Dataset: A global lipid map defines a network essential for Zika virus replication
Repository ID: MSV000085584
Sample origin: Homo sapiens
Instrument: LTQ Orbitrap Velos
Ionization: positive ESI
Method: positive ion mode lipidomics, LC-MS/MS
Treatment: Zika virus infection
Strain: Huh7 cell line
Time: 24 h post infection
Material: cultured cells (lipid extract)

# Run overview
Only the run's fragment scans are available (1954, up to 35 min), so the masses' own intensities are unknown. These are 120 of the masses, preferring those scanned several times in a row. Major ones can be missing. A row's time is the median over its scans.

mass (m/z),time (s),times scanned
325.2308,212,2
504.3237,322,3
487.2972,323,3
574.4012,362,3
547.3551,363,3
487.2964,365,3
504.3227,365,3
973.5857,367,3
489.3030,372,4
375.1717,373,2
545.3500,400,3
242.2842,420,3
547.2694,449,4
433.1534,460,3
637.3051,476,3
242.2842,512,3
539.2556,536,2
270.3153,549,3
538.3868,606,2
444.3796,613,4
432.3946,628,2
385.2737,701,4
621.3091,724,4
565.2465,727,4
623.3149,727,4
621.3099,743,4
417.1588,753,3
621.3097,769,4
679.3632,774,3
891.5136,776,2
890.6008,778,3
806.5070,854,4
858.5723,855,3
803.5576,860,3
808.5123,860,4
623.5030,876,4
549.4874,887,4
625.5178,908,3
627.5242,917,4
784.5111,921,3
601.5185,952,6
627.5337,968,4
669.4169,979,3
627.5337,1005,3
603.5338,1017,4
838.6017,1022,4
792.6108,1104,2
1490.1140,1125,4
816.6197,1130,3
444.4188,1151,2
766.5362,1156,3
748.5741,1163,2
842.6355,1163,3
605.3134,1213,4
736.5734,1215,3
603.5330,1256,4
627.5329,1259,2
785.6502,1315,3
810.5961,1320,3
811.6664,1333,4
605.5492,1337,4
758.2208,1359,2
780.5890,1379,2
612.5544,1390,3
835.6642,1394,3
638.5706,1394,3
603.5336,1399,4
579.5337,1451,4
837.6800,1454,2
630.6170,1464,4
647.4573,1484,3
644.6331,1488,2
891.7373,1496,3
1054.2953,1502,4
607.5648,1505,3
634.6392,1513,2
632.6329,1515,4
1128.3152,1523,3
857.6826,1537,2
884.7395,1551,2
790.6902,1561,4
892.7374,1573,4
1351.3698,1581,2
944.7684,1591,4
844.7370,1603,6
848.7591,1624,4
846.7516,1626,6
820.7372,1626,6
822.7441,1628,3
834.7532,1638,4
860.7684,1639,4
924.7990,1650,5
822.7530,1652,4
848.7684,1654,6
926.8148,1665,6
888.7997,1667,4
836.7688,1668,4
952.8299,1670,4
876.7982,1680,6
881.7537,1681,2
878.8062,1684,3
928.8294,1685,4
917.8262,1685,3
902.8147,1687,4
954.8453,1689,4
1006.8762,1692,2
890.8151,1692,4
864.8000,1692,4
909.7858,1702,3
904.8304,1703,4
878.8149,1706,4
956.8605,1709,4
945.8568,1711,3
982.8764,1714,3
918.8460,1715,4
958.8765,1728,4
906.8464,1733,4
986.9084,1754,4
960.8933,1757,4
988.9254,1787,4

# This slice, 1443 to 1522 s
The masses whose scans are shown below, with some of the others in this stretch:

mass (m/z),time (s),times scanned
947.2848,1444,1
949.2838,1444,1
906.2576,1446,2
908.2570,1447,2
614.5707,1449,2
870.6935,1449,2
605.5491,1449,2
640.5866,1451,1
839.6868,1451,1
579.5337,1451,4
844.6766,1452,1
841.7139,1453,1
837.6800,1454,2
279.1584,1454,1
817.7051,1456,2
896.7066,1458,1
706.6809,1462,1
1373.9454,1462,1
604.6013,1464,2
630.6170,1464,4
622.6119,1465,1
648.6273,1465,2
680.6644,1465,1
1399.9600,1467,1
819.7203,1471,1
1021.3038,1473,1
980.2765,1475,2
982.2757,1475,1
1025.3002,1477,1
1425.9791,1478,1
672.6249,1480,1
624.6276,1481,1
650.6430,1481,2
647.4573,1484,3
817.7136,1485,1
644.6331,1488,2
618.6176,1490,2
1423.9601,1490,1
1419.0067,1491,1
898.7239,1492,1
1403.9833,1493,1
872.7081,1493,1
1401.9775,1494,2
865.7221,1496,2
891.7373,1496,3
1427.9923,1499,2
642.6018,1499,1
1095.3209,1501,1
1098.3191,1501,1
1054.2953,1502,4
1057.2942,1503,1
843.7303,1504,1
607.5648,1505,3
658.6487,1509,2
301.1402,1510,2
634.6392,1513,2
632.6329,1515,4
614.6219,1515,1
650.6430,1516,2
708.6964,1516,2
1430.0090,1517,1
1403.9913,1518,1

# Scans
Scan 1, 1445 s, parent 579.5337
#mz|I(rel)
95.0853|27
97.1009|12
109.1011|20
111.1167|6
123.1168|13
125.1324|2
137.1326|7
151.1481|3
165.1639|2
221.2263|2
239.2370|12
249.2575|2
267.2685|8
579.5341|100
Ion formula C37H71O4+; adduct and structure open.
Assigned peaks:
- 95.0853 C7H11+
- 97.1009 C7H13+
- 109.1011 C8H13+
- 111.1167 C8H15+
- 123.1168 C9H15+
- 125.1324 C9H17+
- 137.1326 C10H17+
- 151.1481 C11H19+
- 165.1639 C12H21+
- 221.2263 C16H29+
- 239.2370 C16H31O+
- 249.2575 C18H33+
- 267.2685 C18H35O+
- 579.5341 precursor

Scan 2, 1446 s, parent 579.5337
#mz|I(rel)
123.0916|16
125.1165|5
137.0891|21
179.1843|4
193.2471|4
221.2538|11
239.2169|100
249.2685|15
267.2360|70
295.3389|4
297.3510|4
Ion formula C37H71O4+; adduct and structure open. This scan alone may not settle the call.

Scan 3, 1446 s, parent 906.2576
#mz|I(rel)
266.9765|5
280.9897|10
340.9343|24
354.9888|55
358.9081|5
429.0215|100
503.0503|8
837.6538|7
Likely siloxane background ion. This scan alone may not settle the call.

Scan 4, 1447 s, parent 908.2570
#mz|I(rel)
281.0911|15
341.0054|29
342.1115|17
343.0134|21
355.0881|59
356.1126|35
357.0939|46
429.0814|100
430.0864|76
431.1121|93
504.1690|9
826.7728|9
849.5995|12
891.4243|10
Likely siloxane background ion. This scan alone may not settle the call.

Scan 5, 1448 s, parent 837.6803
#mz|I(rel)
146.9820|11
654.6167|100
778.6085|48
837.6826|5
Likely the lipid SM 42:1;O2 (C47H95N2O6P, [M+Na]+).
Assigned peaks:
- 146.9820 C2H5NaO4P+
- 778.6085 C44H86NNaO6P+ (loss of C3H9N)
- 837.6826 precursor

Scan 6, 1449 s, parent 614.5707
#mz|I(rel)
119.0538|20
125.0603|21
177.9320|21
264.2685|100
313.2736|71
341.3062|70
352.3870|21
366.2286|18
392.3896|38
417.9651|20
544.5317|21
Ion formula C37H76NO5+; adduct and structure open.
Assigned peaks:
- 125.0603 C7H9O2+
- 264.2685 C18H34N+
- 313.2736 C19H37O3+
- 341.3062 C21H41O3+
- 544.5317 C33H70NO4+ (loss of C4H6O)

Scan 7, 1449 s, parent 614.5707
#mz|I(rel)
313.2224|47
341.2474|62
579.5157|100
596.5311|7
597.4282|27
Best ion formula, uncertain: C37H76NO5+. This scan alone may not settle the call. Some main peaks are unassigned, so the spectrum may be mixed.

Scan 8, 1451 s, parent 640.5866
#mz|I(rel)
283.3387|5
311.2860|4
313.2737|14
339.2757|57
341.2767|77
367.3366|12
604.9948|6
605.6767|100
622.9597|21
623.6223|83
Best ion formula, uncertain: C39H78NO5+. Some main peaks are unassigned, so the spectrum may be mixed.

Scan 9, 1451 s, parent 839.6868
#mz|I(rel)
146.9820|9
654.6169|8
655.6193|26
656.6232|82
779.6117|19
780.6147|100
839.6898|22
Tentatively the lipid SM 42:1;O2 (C47H95N2O6P, [M+Na]+). The selected precursor is its M+2 isotope peak.

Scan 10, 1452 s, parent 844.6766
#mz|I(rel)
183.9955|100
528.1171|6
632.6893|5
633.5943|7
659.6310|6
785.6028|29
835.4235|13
Likely formula C48H94NO8P ([M+H]+, ion C48H95NO8P+). This scan alone may not settle the call.
Assigned peaks:
- 659.6310 C44H83O3+ (loss of C4H12NO5P)
- 785.6028 C45H86O8P+ (loss of C3H9N)

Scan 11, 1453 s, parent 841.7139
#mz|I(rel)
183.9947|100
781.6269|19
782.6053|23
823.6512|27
Best ion formula, uncertain: C49H98N2O6P+. This scan alone may not settle the call.

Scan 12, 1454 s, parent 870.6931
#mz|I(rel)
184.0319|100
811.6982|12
Tentatively the lipid PC 42:2 (C50H96NO8P, [M+H]+).

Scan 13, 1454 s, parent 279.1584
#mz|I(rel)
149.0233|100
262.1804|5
Likely formula C16H22O4 ([M+H]+, ion C16H23O4+).
Structure candidates for C16H22O4 [M+H]+, most likely first:
- Dibutyl phthalate, CCCCOC(=O)c1ccccc1C(=O)OCCCC, p=29%
- Diisobutyl phthalate, CC(C)COC(=O)c1ccccc1C(=O)OCC(C)C, p=9%
- Octyl hydrogen phthalate, CCCCCCCCOC(=O)c1ccccc1C(=O)O, p=7%
- none of these, p=55%
Assigned peaks:
- 149.0233 C8H5O3+ (loss of C8H18O)

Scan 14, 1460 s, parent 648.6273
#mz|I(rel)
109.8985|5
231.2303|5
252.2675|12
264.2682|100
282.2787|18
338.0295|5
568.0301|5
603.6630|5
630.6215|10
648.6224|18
Cer 18:1;O2/24:1, C42H81NO3, [M+H]+; ceramide by its class-specific fragments.
Assigned peaks:
- 252.2675 C17H34N+
- 264.2682 C18H34N+
- 282.2787 C18H36NO+
- 648.6224 precursor

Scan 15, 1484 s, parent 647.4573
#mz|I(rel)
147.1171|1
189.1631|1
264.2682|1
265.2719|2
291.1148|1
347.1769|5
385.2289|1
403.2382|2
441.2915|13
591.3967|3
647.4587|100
Likely formula C42H63O3P ([M+H]+, ion C42H64O3P+).
Structure candidates for C42H63O3P [M+H]+, most likely first:
- Irgafos 168, CC(C)(C)c1ccc(OP(Oc2ccc(C(C)(C)C)cc2C(C)(C)C)Oc2ccc(C(C)(C)C)cc2C(C)(C)C)c(C(C)(C)C)c1, p=42%
- tris(3,5-ditert-butylphenyl) phosphite, CC(C)(C)c1cc(OP(Oc2cc(C(C)(C)C)cc(C(C)(C)C)c2)Oc2cc(C(C)(C)C)cc(C(C)(C)C)c2)cc(C(C)(C)C)c1, p=3%
- none of these, p=55%
Assigned peaks:
- 147.1171 C11H15+
- 189.1631 C14H21+
- 291.1148 C16H20O3P+
- 347.1769 C20H28O3P+
- 403.2382 C24H36O3P+
- 591.3967 C38H56O3P+ (loss of C4H8)
- 647.4587 precursor

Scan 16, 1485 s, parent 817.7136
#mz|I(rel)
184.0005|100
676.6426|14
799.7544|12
Tentatively the lipid SM 42:0;O2 (C47H97N2O6P, [M+H]+). Another ion of the same compound would help confirm this.
Assigned peaks:
- 184.0005 C3H7NO6P+

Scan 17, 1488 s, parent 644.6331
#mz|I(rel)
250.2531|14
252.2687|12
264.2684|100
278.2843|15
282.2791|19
The fragments point to ceramide: Cer 18:1;O2/25:1, C43H83NO3, [M+H-H2O]+.
Assigned peaks:
- 250.2531 C17H32N+
- 252.2687 C17H34N+
- 264.2684 C18H34N+
- 278.2843 C19H36N+
- 282.2791 C18H36NO+

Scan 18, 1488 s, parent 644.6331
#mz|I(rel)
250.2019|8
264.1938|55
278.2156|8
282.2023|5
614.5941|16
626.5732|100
Ion formula C43H82NO2+; adduct and structure open. This scan alone may not settle the call. Some main peaks are unassigned, so the spectrum may be mixed.

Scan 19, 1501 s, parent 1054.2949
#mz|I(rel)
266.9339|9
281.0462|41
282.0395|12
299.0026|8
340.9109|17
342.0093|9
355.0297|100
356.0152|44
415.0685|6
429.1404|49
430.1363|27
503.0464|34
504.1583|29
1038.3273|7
Likely siloxane background ion. This scan alone may not settle the call.

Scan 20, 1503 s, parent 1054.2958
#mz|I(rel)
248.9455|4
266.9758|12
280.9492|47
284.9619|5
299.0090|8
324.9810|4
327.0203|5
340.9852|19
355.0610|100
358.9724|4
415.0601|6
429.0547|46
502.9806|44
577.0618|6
Likely siloxane background ion. This scan alone may not settle the call.

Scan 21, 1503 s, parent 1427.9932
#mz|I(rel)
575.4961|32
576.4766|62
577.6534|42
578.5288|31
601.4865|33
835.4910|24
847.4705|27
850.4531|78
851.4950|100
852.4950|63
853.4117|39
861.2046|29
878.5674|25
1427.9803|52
Best ion formula, uncertain: C79H145O17P2+. Some main peaks are unassigned, so the spectrum may be mixed.

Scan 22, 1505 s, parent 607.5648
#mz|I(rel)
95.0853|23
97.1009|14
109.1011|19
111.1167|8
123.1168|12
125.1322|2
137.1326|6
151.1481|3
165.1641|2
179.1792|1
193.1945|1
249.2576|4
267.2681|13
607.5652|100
Ion formula C39H75O4+; adduct and structure open. Class: Glycerolipids.
Assigned peaks:
- 95.0853 C7H11+
- 97.1009 C7H13+
- 109.1011 C8H13+
- 111.1167 C8H15+
- 123.1168 C9H15+
- 125.1322 C9H17+
- 137.1326 C10H17+
- 151.1481 C11H19+
- 165.1641 C12H21+
- 179.1792 C13H23+
- 193.1945 C14H25+
- 249.2576 C18H33+
- 267.2681 C18H35O+
- 607.5652 precursor

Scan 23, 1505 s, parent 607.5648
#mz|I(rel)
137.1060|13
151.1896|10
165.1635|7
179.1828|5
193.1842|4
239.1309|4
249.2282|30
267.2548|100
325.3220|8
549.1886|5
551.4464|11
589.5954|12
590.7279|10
Ion formula C39H75O4+; adduct and structure open. This scan alone may not settle the call.

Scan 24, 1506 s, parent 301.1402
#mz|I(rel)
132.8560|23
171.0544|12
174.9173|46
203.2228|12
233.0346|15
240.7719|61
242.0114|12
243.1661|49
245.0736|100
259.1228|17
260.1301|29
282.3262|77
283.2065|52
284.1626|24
Best ion formula, uncertain: C16H22NaO4+. This scan alone may not settle the call.

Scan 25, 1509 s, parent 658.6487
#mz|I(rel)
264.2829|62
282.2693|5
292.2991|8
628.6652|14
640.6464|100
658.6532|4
Ion formula C44H84NO2+; adduct and structure open. This scan alone may not settle the call.

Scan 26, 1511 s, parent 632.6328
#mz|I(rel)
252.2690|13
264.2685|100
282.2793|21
Ion formula C42H82NO2+; adduct and structure open.
Assigned peaks:
- 252.2690 C17H34N+
- 264.2685 C18H34N+
- 282.2793 C18H36NO+

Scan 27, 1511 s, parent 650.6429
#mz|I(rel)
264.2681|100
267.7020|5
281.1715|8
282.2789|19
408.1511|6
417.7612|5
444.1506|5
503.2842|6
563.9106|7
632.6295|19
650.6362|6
Fragments are those of a ceramide. Mass fits Cer 18:1;O2/24:0, C42H83NO3, as [M+H]+.
Assigned peaks:
- 264.2681 C18H34N+
- 282.2789 C18H36NO+

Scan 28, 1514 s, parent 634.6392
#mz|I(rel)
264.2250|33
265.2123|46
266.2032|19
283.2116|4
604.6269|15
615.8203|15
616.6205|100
Ion formula C42H82NO2+; adduct and structure open. The selected precursor is its M+2 isotope peak.

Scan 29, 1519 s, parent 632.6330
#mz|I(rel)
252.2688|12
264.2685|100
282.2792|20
Elutes with scan 27, and together they fit one molecule, C42H83NO3, as [M+H]+ there and [M+H-H2O]+ here. That would make the ion C42H82NO2+.
Assigned peaks:
- 252.2688 C17H34N+
- 264.2685 C18H34N+
- 282.2792 C18H36NO+

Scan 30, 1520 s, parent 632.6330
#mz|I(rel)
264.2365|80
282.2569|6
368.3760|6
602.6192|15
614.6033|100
Elutes with scan 27, and the two masses fit one molecule, C42H83NO3, as [M+H]+ there and [M+H-H2O]+ here. The ion is then C42H82NO2+.

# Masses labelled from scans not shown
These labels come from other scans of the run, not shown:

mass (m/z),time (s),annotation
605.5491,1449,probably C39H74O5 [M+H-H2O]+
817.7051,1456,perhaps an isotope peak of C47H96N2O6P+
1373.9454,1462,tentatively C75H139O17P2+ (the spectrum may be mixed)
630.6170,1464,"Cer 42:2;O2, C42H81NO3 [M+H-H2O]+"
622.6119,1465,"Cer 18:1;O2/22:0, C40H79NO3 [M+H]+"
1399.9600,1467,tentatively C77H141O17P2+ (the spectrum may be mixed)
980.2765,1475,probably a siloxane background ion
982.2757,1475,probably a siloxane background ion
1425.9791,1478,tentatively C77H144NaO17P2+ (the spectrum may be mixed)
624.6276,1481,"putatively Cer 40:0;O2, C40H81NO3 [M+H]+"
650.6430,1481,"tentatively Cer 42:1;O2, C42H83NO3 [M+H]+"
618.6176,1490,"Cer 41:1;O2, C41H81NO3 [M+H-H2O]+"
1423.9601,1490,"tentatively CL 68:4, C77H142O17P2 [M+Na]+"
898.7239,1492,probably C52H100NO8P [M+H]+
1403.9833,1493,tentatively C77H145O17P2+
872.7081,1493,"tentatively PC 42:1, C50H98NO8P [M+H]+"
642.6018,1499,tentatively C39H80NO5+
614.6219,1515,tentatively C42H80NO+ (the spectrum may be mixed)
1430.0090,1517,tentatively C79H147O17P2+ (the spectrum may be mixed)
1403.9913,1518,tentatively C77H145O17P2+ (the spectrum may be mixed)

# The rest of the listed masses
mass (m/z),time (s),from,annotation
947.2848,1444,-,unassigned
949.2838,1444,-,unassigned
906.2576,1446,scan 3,probably a siloxane background ion
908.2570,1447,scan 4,probably a siloxane background ion
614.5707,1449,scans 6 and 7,C37H76NO5+
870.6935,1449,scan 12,"tentatively PC 42:2, C50H96NO8P [M+H]+"
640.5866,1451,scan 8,tentatively C39H78NO5+ (the spectrum may be mixed)
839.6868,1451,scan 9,perhaps an isotope peak of C47H95N2NaO6P+
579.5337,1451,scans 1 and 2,C37H71O4+
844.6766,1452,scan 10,probably C48H94NO8P [M+H]+
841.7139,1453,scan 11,tentatively C49H98N2O6P+
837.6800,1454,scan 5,"likely SM 42:1;O2, C47H95N2O6P [M+Na]+"
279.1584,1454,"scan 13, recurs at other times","probably C16H22O4 [M+H]+ (perhaps background, or a peak's tail)"
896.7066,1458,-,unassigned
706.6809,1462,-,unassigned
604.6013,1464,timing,probably [M+H-H2O]+ of the molecule that gives 622.6119 (Cer 18:1;O2/22:0)
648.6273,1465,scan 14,"Cer 18:1;O2/24:1, C42H81NO3 [M+H]+"
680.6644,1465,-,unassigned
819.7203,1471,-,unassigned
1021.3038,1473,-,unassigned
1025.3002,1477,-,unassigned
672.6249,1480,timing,probably [M+Na]+ of the molecule that gives 650.6430 (tentatively Cer 42:1;O2)
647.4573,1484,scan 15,probably C42H63O3P [M+H]+
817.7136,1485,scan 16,"tentatively SM 42:0;O2, C47H97N2O6P [M+H]+"
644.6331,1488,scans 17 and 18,"Cer 18:1;O2/25:1, C43H83NO3 [M+H-H2O]+"
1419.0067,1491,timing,probably [M+NH4]+ of the molecule that gives 1423.9601 (tentatively CL 68:4)
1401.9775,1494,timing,probably [M+H]+ of the molecule that gives 1423.9601 (tentatively CL 68:4)
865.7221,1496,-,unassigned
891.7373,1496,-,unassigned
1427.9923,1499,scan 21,tentatively C79H145O17P2+ (the spectrum may be mixed)
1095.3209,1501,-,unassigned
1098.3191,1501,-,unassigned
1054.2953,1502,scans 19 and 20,probably a siloxane background ion
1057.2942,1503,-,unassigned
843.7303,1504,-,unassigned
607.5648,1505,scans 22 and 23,C39H75O4+
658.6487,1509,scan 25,probably C44H84NO2+
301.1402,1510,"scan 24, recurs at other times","tentatively C16H22NaO4+ (perhaps background, or a peak's tail)"
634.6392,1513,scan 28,perhaps an isotope peak of C42H82NO2+
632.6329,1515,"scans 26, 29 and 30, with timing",probably [M+H-H2O]+ of the molecule that gives 650.6430 (Cer 18:1;O2/24:0)
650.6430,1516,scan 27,"Cer 18:1;O2/24:0, C42H83NO3 [M+H]+"
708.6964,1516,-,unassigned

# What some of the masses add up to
- At 1465 s, 2 masses probably come from one molecule, Cer 18:1;O2/22:0 (C40H79NO3): 622.6119 [M+H]+ and 604.6013 [M+H-H2O]+.
- At 1481 s, 2 masses probably come from one molecule, tentatively Cer 42:1;O2 (C42H83NO3): 650.6430 [M+H]+ and 672.6249 [M+Na]+.
- At 1490 s, 3 masses probably come from one molecule, tentatively CL 68:4 (C77H142O17P2): 1423.9601 [M+Na]+, 1401.9775 [M+H]+ and 1419.0067 [M+NH4]+.
- At 1516 s, 2 masses probably come from one molecule, Cer 18:1;O2/24:0 (C42H83NO3): 650.6430 [M+H]+ and 632.6329 [M+H-H2O]+.